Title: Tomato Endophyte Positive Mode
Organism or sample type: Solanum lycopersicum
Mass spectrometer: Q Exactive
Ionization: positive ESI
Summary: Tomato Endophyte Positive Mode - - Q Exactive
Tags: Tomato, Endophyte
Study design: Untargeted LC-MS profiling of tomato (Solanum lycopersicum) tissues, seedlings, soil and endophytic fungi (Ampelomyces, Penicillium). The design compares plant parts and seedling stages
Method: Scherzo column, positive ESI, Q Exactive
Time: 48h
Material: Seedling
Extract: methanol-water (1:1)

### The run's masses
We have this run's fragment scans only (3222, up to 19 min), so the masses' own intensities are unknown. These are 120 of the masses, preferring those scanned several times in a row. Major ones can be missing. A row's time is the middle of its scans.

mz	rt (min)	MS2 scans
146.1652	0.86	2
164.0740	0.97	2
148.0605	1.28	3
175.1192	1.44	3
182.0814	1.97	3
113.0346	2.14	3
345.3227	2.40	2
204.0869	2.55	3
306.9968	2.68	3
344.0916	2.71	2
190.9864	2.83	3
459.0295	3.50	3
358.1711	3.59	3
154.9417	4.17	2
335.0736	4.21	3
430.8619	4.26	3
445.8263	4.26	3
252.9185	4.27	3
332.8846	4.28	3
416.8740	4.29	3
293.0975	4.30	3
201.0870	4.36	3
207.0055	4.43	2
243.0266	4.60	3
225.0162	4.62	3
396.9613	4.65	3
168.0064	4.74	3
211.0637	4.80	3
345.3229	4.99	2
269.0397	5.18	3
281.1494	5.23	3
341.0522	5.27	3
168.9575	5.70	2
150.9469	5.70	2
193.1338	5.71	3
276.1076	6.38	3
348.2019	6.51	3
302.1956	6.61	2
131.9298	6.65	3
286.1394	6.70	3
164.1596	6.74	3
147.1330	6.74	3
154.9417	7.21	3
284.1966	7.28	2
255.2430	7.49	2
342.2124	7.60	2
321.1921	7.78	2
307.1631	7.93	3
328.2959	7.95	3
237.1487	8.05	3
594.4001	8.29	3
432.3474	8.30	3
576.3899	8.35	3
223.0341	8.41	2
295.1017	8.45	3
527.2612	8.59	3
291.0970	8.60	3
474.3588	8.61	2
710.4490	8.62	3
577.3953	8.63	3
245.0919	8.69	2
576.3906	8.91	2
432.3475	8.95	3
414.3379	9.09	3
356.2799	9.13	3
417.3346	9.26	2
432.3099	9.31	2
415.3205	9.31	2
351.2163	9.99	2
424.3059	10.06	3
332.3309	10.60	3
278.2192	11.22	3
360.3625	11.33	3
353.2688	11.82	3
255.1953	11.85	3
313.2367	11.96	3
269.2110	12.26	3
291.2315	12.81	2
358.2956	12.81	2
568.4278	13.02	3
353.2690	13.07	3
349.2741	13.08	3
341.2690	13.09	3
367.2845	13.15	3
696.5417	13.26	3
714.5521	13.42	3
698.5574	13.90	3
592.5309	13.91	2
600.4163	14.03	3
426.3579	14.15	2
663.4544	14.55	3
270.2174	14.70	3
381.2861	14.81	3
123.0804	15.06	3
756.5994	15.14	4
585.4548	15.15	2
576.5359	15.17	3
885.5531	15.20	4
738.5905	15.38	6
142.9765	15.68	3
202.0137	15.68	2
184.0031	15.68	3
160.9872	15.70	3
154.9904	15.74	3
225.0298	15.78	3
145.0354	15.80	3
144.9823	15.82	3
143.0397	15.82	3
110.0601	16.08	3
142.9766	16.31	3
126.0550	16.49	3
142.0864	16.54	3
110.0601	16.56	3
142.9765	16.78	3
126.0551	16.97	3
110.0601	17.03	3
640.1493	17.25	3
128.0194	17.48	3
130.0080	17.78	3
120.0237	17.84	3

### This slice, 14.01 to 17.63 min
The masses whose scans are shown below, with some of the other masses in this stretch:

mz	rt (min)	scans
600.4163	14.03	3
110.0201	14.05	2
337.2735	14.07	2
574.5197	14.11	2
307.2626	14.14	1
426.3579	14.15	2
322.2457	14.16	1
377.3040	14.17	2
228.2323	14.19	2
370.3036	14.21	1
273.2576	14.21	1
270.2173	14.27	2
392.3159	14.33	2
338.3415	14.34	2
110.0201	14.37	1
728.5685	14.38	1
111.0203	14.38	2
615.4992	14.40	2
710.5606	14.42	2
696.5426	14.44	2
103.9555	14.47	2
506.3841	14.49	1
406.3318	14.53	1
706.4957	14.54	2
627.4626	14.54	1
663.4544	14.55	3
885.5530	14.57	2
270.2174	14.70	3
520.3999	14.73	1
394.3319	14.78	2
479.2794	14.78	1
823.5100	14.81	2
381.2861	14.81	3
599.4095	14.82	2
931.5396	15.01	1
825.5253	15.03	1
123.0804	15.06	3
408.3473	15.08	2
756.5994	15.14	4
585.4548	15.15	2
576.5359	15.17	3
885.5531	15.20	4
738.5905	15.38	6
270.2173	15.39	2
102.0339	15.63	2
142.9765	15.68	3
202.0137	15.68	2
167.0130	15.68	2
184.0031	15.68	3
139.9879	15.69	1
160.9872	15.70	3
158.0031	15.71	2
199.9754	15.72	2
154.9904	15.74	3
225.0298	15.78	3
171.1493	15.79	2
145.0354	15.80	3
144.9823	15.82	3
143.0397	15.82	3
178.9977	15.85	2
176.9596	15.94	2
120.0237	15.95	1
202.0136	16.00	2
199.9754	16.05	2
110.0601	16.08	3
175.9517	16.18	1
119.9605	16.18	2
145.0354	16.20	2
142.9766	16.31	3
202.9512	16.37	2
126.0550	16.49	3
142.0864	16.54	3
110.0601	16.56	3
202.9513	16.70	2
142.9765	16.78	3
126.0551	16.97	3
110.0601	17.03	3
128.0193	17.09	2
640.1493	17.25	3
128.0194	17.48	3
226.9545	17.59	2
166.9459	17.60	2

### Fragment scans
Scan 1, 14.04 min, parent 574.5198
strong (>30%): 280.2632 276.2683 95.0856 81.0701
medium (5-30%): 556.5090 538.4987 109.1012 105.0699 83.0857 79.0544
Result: Probably Cer 37:4;O2, C37H67NO3, as [M+H]+.
Fragment ions:
- m/z 79.0544 C6H7+
- m/z 81.0701 C6H9+
- m/z 83.0857 C6H11+
- m/z 95.0856 C7H11+
- m/z 105.0699 C8H9+
- m/z 109.1012 C8H13+
- m/z 276.2683 C19H34N+
- m/z 280.2632 C18H34NO+
- m/z 538.4987 C37H64NO+ (loss of 2 H2O)
- m/z 556.5090 C37H66NO2+ (loss of H2O)

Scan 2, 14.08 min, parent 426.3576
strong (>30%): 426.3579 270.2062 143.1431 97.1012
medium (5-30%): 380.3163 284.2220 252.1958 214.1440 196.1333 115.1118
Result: The ion is C25H48NO4+.
Fragment ions:
- m/z 97.1012 C7H13+
- m/z 115.1118 C7H15O+
- m/z 143.1431 C9H19O+
- m/z 196.1333 C11H18NO2+
- m/z 214.1440 C11H20NO3+
- m/z 252.1958 C15H26NO2+
- m/z 270.2062 C15H28NO3+
- m/z 284.2220 C16H30NO3+
- m/z 380.3163 C23H42NO3+ (loss of C2H6O)
- m/z 426.3579 C25H48NO4+ (precursor)

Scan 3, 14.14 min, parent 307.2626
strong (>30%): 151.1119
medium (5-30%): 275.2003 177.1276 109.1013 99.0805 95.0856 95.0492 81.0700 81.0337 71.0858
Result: The ion is C20H35O2+.
Fragment ions:
- m/z 71.0858 C5H11+
- m/z 81.0337 C5H5O+
- m/z 81.0700 C6H9+
- m/z 95.0492 C6H7O+
- m/z 95.0856 C7H11+
- m/z 99.0805 C6H11O+
- m/z 109.1013 C8H13+
- m/z 151.1119 C10H15O+
- m/z 177.1276 C12H17O+

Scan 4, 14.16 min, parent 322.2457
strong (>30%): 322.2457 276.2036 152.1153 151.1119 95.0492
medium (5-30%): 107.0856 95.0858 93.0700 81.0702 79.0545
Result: The ion is C20H33O3+. The selected precursor is its M+1 isotope peak.

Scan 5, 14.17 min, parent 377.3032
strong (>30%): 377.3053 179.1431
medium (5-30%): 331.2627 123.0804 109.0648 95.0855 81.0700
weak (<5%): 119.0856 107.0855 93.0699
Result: Ion C24H41O3+, likely [M+H]+ of C24H40O3; structure open. Class: Fatty Acyls.
Candidates for C24H40O3 [M+H]+, with the chance of each:
- CCCCCc1oc(C=CCCCCCCCCC(=O)OCC)c(C)c1C (in silico): 0.16
- none of these: 0.84
Fragment ions:
- m/z 81.0700 C6H9+
- m/z 95.0855 C7H11+
- m/z 107.0855 C8H11+
- m/z 109.0648 C7H9O+
- m/z 123.0804 C8H11O+
- m/z 179.1431 C12H19O+
- m/z 331.2627 C22H35O2+ (loss of C2H6O)
- m/z 377.3053 C24H41O3+ (precursor)

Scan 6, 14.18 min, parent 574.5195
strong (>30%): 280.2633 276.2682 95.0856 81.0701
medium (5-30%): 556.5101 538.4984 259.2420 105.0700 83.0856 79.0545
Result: Probably Cer 37:4;O2, C37H67NO3, as [M+H]+.
Fragment ions:
- m/z 79.0545 C6H7+
- m/z 81.0701 C6H9+
- m/z 83.0856 C6H11+
- m/z 95.0856 C7H11+
- m/z 105.0700 C8H9+
- m/z 259.2420 C19H31+
- m/z 276.2682 C19H34N+
- m/z 280.2633 C18H34NO+
- m/z 538.4984 C37H64NO+ (loss of 2 H2O)
- m/z 556.5101 C37H66NO2+ (loss of H2O)

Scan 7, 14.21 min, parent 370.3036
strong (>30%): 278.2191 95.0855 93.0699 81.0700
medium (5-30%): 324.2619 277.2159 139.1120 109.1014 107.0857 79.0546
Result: Best ion formula, uncertain: C22H41O4+. The selected precursor is its M+1 isotope peak.

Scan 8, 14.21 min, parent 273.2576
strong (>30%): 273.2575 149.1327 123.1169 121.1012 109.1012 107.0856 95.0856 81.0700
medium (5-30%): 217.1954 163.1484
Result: The ion is C20H33+.
Fragment ions:
- m/z 81.0700 C6H9+
- m/z 95.0856 C7H11+
- m/z 107.0856 C8H11+
- m/z 109.1012 C8H13+
- m/z 121.1012 C9H13+
- m/z 123.1169 C9H15+
- m/z 149.1327 C11H17+
- m/z 163.1484 C12H19+
- m/z 217.1954 C16H25+ (loss of C4H8)
- m/z 273.2575 C20H33+ (precursor)

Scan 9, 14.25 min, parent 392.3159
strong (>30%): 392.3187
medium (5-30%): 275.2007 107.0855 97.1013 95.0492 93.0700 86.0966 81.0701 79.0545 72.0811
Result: The ion is C24H42NO3+.
Fragment ions:
- m/z 72.0811 C4H10N+
- m/z 79.0545 C6H7+
- m/z 81.0701 C6H9+
- m/z 86.0966 C5H12N+
- m/z 93.0700 C7H9+
- m/z 95.0492 C6H7O+
- m/z 97.1013 C7H13+
- m/z 107.0855 C8H11+
- m/z 275.2007 C18H27O2+
- m/z 392.3187 C24H42NO3+ (precursor)

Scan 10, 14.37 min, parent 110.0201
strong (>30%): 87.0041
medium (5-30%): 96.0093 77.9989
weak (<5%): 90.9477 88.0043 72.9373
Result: Likely inorganic or metal-containing ion.

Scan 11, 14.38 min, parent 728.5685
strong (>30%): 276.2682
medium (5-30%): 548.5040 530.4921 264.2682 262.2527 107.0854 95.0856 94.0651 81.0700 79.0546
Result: Lipid HexCer 35:2;O3 (C41H77NO9, [M+H]+); chains and positions are not fixed.
Fragment ions:
- m/z 79.0546 C6H7+
- m/z 81.0700 C6H9+
- m/z 94.0651 C6H8N+
- m/z 95.0856 C7H11+
- m/z 107.0854 C8H11+
- m/z 262.2527 C18H32N+
- m/z 264.2682 C18H34N+
- m/z 276.2682 C19H34N+
- m/z 530.4921 C35H64NO2+
- m/z 548.5040 C35H66NO3+

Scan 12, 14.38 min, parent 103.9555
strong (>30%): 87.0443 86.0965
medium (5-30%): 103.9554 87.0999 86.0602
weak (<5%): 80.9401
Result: No confident formula. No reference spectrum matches.

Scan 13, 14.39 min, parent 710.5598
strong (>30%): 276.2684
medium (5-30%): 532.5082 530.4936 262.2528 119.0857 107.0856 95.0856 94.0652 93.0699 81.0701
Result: Elutes with scan 11, and together they fit one molecule, C41H77NO9, as [M+H]+ there and [M+H-H2O]+ here. So this ion is probably C41H76NO8+.
Fragment ions:
- m/z 81.0701 C6H9+
- m/z 93.0699 C7H9+
- m/z 94.0652 C6H8N+
- m/z 95.0856 C7H11+
- m/z 107.0856 C8H11+
- m/z 119.0857 C9H11+
- m/z 262.2528 C18H32N+
- m/z 276.2684 C19H34N+
- m/z 530.4936 C35H64NO2+
- m/z 532.5082 C35H66NO2+

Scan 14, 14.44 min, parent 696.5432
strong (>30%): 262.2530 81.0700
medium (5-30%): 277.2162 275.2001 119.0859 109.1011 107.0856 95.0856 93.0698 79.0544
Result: Best ion formula, uncertain: C40H74NO8+.
Fragment ions:
- m/z 79.0544 C6H7+
- m/z 81.0700 C6H9+
- m/z 93.0698 C7H9+
- m/z 95.0856 C7H11+
- m/z 107.0856 C8H11+
- m/z 109.1011 C8H13+
- m/z 119.0859 C9H11+
- m/z 262.2530 C18H32N+
- m/z 275.2001 C18H27O2+
- m/z 277.2162 C18H29O2+

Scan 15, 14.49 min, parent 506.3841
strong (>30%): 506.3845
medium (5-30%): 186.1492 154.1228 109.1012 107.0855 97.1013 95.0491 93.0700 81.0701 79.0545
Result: The ion is C30H52NO5+.
Fragment ions:
- m/z 79.0545 C6H7+
- m/z 81.0701 C6H9+
- m/z 93.0700 C7H9+
- m/z 95.0491 C6H7O+
- m/z 97.1013 C7H13+
- m/z 107.0855 C8H11+
- m/z 109.1012 C8H13+
- m/z 154.1228 C9H16NO+
- m/z 186.1492 C10H20NO2+
- m/z 506.3845 C30H52NO5+ (precursor)

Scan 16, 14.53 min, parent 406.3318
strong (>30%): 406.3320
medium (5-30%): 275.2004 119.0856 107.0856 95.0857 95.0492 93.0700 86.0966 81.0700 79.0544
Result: The ion is C25H44NO3+.
Fragment ions:
- m/z 79.0544 C6H7+
- m/z 81.0700 C6H9+
- m/z 86.0966 C5H12N+
- m/z 93.0700 C7H9+
- m/z 95.0492 C6H7O+
- m/z 95.0857 C7H11+
- m/z 107.0856 C8H11+
- m/z 119.0856 C9H11+
- m/z 275.2004 C18H27O2+
- m/z 406.3320 C25H44NO3+ (precursor)

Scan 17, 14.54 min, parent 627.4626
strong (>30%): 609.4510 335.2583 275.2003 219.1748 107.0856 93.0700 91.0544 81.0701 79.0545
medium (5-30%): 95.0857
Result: Best ion formula, uncertain: C39H63O6+.
Fragment ions:
- m/z 79.0545 C6H7+
- m/z 81.0701 C6H9+
- m/z 91.0544 C7H7+
- m/z 93.0700 C7H9+
- m/z 95.0857 C7H11+
- m/z 107.0856 C8H11+
- m/z 219.1748 C15H23O+
- m/z 275.2003 C18H27O2+
- m/z 335.2583 C21H35O3+
- m/z 609.4510 C39H61O5+ (loss of H2O)

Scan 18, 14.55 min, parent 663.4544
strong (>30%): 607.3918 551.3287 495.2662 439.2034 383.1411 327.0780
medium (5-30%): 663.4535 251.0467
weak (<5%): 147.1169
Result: Losses from the precursor: C4H8 to 607.3918. Formula candidates: C42H64O4P+, score 0.54. Top candidate: [M+H]+ of C42H63O4P. If C42H64O4P+: fragment formulas: 607.3918 C38H56O4P+, 551.3287 C34H48O4P+, 495.2662 C30H40O4P+, 439.2034 C26H32O4P+, 383.1411 C22H24O4P+, 327.0780 C18H16O4P+, 251.0467 C12H12O4P+. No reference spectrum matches.

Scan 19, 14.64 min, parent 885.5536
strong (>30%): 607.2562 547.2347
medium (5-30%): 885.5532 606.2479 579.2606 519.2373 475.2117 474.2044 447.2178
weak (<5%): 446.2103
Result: [M+H]+ of C55H72N4O6; a weak lead is Pheophytin-b, C=Cc1c(C)c2cc3nc(c4c5[nH]c(cc6nc(cc1[nH]2)C(C=O)=C6CC)c(C)c5C(=O)C4C(=O)OC)C(CCC(=O)OCC=C(C)CCCC(C)CCCC(C)CCCC(C)C)C3C or something close to it. Class: Tetrapyrroles and derivatives.
Fragment ions:
- m/z 547.2347 C33H31N4O4+
- m/z 579.2606 C34H35N4O5+
- m/z 606.2479 C35H34N4O6+•
- m/z 607.2562 C35H35N4O6+
- m/z 885.5532 C55H73N4O6+ (precursor)

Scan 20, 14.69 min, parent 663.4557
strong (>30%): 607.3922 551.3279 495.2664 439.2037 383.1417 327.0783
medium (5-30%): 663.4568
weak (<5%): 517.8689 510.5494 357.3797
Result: Losses from the precursor: C4H8 to 607.3922. Formula candidates: C42H64O4P+, score 0.10. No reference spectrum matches.

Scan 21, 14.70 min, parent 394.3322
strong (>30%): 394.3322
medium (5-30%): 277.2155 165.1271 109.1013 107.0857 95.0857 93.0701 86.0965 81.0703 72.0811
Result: The ion is C24H44NO3+. Class: Fatty Acyls.
Fragment ions:
- m/z 72.0811 C4H10N+
- m/z 81.0703 C6H9+
- m/z 86.0965 C5H12N+
- m/z 93.0701 C7H9+
- m/z 95.0857 C7H11+
- m/z 107.0857 C8H11+
- m/z 109.1013 C8H13+
- m/z 165.1271 C11H17O+
- m/z 277.2155 C18H29O2+
- m/z 394.3322 C24H44NO3+ (precursor)

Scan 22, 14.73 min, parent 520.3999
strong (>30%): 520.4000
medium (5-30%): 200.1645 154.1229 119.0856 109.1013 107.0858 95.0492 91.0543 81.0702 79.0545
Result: Formula C31H53NO5 ([M+H]+), rings plus double bonds: 6. No structure assigned.
Fragment ions:
- m/z 79.0545 C6H7+
- m/z 81.0702 C6H9+
- m/z 91.0543 C7H7+
- m/z 95.0492 C6H7O+
- m/z 107.0858 C8H11+
- m/z 109.1013 C8H13+
- m/z 119.0856 C9H11+
- m/z 154.1229 C9H16NO+
- m/z 200.1645 C11H22NO2+
- m/z 520.4000 C31H54NO5+ (precursor)

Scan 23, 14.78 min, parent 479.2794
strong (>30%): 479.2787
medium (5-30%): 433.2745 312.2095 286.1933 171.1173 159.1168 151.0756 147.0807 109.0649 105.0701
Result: The ion is C30H39O5+.
Fragment ions:
- m/z 105.0701 C8H9+
- m/z 109.0649 C7H9O+
- m/z 147.0807 C10H11O+
- m/z 151.0756 C9H11O2+
- m/z 159.1168 C12H15+
- m/z 171.1173 C13H15+
- m/z 286.1933 C19H26O2+•
- m/z 312.2095 C21H28O2+•
- m/z 433.2745 C29H37O3+ (loss of CH2O2)
- m/z 479.2787 C30H39O5+ (precursor)

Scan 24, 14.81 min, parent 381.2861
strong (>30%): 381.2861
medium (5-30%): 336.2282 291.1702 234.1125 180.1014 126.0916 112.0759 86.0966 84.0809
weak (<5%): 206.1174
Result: Ion C20H37N4O3+, likely [M+H]+ of C20H36N4O3; structure open. This scan alone may not settle the call.
Fragment ions:
- m/z 84.0809 C5H10N+
- m/z 86.0966 C5H12N+
- m/z 112.0759 C6H10NO+
- m/z 126.0916 C7H12NO+
- m/z 180.1014 C10H14NO2+
- m/z 206.1174 C12H16NO2+
- m/z 336.2282 C18H30N3O3+ (loss of C2H7N)
- m/z 381.2861 C20H37N4O3+ (precursor)

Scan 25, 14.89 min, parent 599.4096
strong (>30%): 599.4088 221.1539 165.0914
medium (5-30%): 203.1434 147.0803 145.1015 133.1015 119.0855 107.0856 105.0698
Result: Best ion formula, uncertain: C40H55O4+.
Fragment ions:
- m/z 105.0698 C8H9+
- m/z 107.0856 C8H11+
- m/z 119.0855 C9H11+
- m/z 133.1015 C10H13+
- m/z 145.1015 C11H13+
- m/z 147.0803 C10H11O+
- m/z 165.0914 C10H13O2+
- m/z 203.1434 C14H19O+
- m/z 221.1539 C14H21O2+
- m/z 599.4088 C40H55O4+ (precursor)

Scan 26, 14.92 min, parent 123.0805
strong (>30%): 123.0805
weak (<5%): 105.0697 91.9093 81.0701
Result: Ion C8H11O+, likely [M+H]+ of C8H10O; structure open.
Candidates for C8H10O [M+H]+, with the chance of each:
- 3-methylidenebicyclo[2.2.1]heptan-2-one, C=C1C(=O)C2CCC1C2: 0.24
- 2,3,4,7-tetrahydro-1-benzofuran, C1=CCC2=C(C1)CCO2: 0.05
- cyclohepta-1,6-diene-1-carbaldehyde, O=CC1=CCCCC=C1: 0.05
- none of these: 0.66
Fragment ions:
- m/z 81.0701 C6H9+ (loss of C2H2O)
- m/z 105.0697 C8H9+ (loss of H2O)
- m/z 123.0805 C8H11O+ (precursor)

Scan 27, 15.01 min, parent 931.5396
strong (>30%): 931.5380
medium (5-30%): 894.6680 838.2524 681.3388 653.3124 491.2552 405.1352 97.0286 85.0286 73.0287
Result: Small ions: 97.0286 C5H5O2+, 85.0286 C4H5O2+, 73.0287 C3H5O2+. No confident formula. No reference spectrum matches.

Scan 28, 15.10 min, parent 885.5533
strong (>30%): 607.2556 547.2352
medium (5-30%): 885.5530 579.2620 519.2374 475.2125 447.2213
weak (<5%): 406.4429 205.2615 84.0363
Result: [M+H]+ of C55H72N4O6; a weak lead is Pheophytin-b, C=Cc1c(C)c2cc3nc(c4c5[nH]c(cc6nc(cc1[nH]2)C(C=O)=C6CC)c(C)c5C(=O)C4C(=O)OC)C(CCC(=O)OCC=C(C)CCCC(C)CCCC(C)CCCC(C)C)C3C or something close to it. Class: Tetrapyrroles and derivatives.
Fragment ions:
- m/z 406.4429 C28H56N+
- m/z 547.2352 C33H31N4O4+
- m/z 579.2620 C34H35N4O5+
- m/z 607.2556 C35H35N4O6+
- m/z 885.5530 C55H73N4O6+ (precursor)

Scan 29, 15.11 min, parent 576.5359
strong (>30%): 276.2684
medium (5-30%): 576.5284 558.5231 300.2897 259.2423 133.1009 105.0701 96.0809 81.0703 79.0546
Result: Ion C37H70NO3+, likely [M+H]+ of C37H69NO3; structure open.
Fragment ions:
- m/z 79.0546 C6H7+
- m/z 81.0703 C6H9+
- m/z 96.0809 C6H10N+
- m/z 105.0701 C8H9+
- m/z 133.1009 C10H13+
- m/z 259.2423 C19H31+
- m/z 276.2684 C19H34N+
- m/z 300.2897 C18H38NO2+
- m/z 558.5231 C37H68NO2+ (loss of H2O)

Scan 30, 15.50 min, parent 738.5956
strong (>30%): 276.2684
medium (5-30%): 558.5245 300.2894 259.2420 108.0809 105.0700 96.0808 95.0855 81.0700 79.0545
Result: Small ions: 108.0809 C7H10N+, 105.0700 C8H9+, 96.0808 C6H10N+, 95.0855 C7H11+, 81.0700 C6H9+, 79.0545 C6H7+. No confident formula. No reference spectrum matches.

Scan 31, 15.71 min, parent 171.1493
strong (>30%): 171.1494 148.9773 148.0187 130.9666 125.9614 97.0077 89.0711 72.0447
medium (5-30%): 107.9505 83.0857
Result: Tentatively 3-Cyclohexyl-1,1-dimethylurea, CN(C)C(=O)NC1CCCCC1 (C9H18N2O, [M+H]+). Much of the strong signal is not assigned to this ion.

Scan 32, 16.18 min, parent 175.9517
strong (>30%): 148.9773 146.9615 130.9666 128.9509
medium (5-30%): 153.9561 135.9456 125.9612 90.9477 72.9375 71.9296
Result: Likely inorganic or metal-containing ion.

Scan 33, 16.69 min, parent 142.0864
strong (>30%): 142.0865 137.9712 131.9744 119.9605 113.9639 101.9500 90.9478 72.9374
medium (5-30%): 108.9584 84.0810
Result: Best ion formula, uncertain: C7H12NO2+. Much of the strong signal is not assigned to this ion.

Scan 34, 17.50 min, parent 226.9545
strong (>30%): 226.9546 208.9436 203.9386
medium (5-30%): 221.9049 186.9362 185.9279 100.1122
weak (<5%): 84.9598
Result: Likely salt cluster ion.

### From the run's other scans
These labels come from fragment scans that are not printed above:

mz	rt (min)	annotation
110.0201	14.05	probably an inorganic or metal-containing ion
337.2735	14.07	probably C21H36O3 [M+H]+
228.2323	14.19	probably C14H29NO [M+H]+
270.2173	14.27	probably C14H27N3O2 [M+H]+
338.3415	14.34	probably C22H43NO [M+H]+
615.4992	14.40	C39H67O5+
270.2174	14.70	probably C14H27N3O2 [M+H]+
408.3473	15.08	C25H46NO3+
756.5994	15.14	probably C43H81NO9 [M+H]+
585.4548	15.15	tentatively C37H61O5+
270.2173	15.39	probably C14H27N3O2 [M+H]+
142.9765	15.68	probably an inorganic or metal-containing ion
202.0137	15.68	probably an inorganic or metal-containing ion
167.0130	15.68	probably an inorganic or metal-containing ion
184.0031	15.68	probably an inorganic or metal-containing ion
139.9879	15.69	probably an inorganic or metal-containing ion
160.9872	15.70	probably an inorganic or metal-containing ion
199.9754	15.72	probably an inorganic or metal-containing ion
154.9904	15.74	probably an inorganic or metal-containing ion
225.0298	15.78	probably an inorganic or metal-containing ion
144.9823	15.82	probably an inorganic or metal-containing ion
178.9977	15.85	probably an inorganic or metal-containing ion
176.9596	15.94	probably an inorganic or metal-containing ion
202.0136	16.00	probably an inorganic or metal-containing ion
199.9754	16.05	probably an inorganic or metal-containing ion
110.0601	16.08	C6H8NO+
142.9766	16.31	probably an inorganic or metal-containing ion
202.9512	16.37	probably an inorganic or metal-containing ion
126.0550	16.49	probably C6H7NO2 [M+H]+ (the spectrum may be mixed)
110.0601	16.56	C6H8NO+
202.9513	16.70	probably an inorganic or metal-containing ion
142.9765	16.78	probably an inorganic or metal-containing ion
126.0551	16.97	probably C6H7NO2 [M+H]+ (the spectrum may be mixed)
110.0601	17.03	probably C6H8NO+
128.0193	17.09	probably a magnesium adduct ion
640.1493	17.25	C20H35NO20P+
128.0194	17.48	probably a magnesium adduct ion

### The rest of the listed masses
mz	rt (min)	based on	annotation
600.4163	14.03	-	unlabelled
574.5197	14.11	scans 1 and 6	likely Cer 37:4;O2, C37H67NO3 [M+H]+
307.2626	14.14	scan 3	C20H35O2+
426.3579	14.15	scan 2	C25H48NO4+
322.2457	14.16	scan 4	perhaps an isotope peak of C20H33O3+
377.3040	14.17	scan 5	probably C24H40O3 [M+H]+
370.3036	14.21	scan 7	perhaps an isotope peak of C22H41O4+
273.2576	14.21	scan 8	C20H33+
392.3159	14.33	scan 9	C24H42NO3+
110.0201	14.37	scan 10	probably an inorganic or metal-containing ion
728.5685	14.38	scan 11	HexCer 35:2;O3, C41H77NO9 [M+H]+
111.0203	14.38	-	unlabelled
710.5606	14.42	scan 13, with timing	probably [M+H-H2O]+ of the molecule that gives 728.5685 (HexCer 35:2;O3)
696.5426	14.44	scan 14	tentatively C40H74NO8+
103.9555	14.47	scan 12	unlabelled
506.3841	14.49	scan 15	C30H52NO5+
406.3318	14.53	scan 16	C25H44NO3+
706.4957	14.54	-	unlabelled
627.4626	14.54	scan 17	tentatively C39H63O6+
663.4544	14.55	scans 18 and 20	unlabelled
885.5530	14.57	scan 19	tentatively Pheophytin-b or an isomer, C55H72N4O6 [M+H]+
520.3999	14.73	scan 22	probably C31H53NO5 [M+H]+
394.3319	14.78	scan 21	C24H44NO3+
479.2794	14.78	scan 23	C30H39O5+
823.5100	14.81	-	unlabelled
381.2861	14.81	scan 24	probably C20H36N4O3 [M+H]+
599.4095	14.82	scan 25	tentatively C40H55O4+
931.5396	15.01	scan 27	unlabelled
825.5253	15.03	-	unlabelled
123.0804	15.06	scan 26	probably C8H10O [M+H]+
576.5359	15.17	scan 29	probably C37H69NO3 [M+H]+
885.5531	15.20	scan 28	tentatively Pheophytin-b or an isomer, C55H72N4O6 [M+H]+
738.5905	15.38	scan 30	unlabelled
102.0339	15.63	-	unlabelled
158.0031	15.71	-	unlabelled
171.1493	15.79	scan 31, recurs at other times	tentatively 3-Cyclohexyl-1,1-dimethylurea, C9H18N2O [M+H]+ (the spectrum may be mixed) (perhaps background, or a peak's tail)
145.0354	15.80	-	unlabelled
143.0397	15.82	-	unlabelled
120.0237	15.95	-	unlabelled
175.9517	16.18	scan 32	probably an inorganic or metal-containing ion
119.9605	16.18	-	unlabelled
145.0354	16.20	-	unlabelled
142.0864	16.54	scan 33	tentatively C7H12NO2+ (the spectrum may be mixed)
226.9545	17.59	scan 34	probably a salt cluster ion
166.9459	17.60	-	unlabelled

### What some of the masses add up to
- At 14.38 min, 2 masses probably come from one molecule, HexCer 35:2;O3 (C41H77NO9): 728.5685 [M+H]+ and 710.5606 [M+H-H2O]+.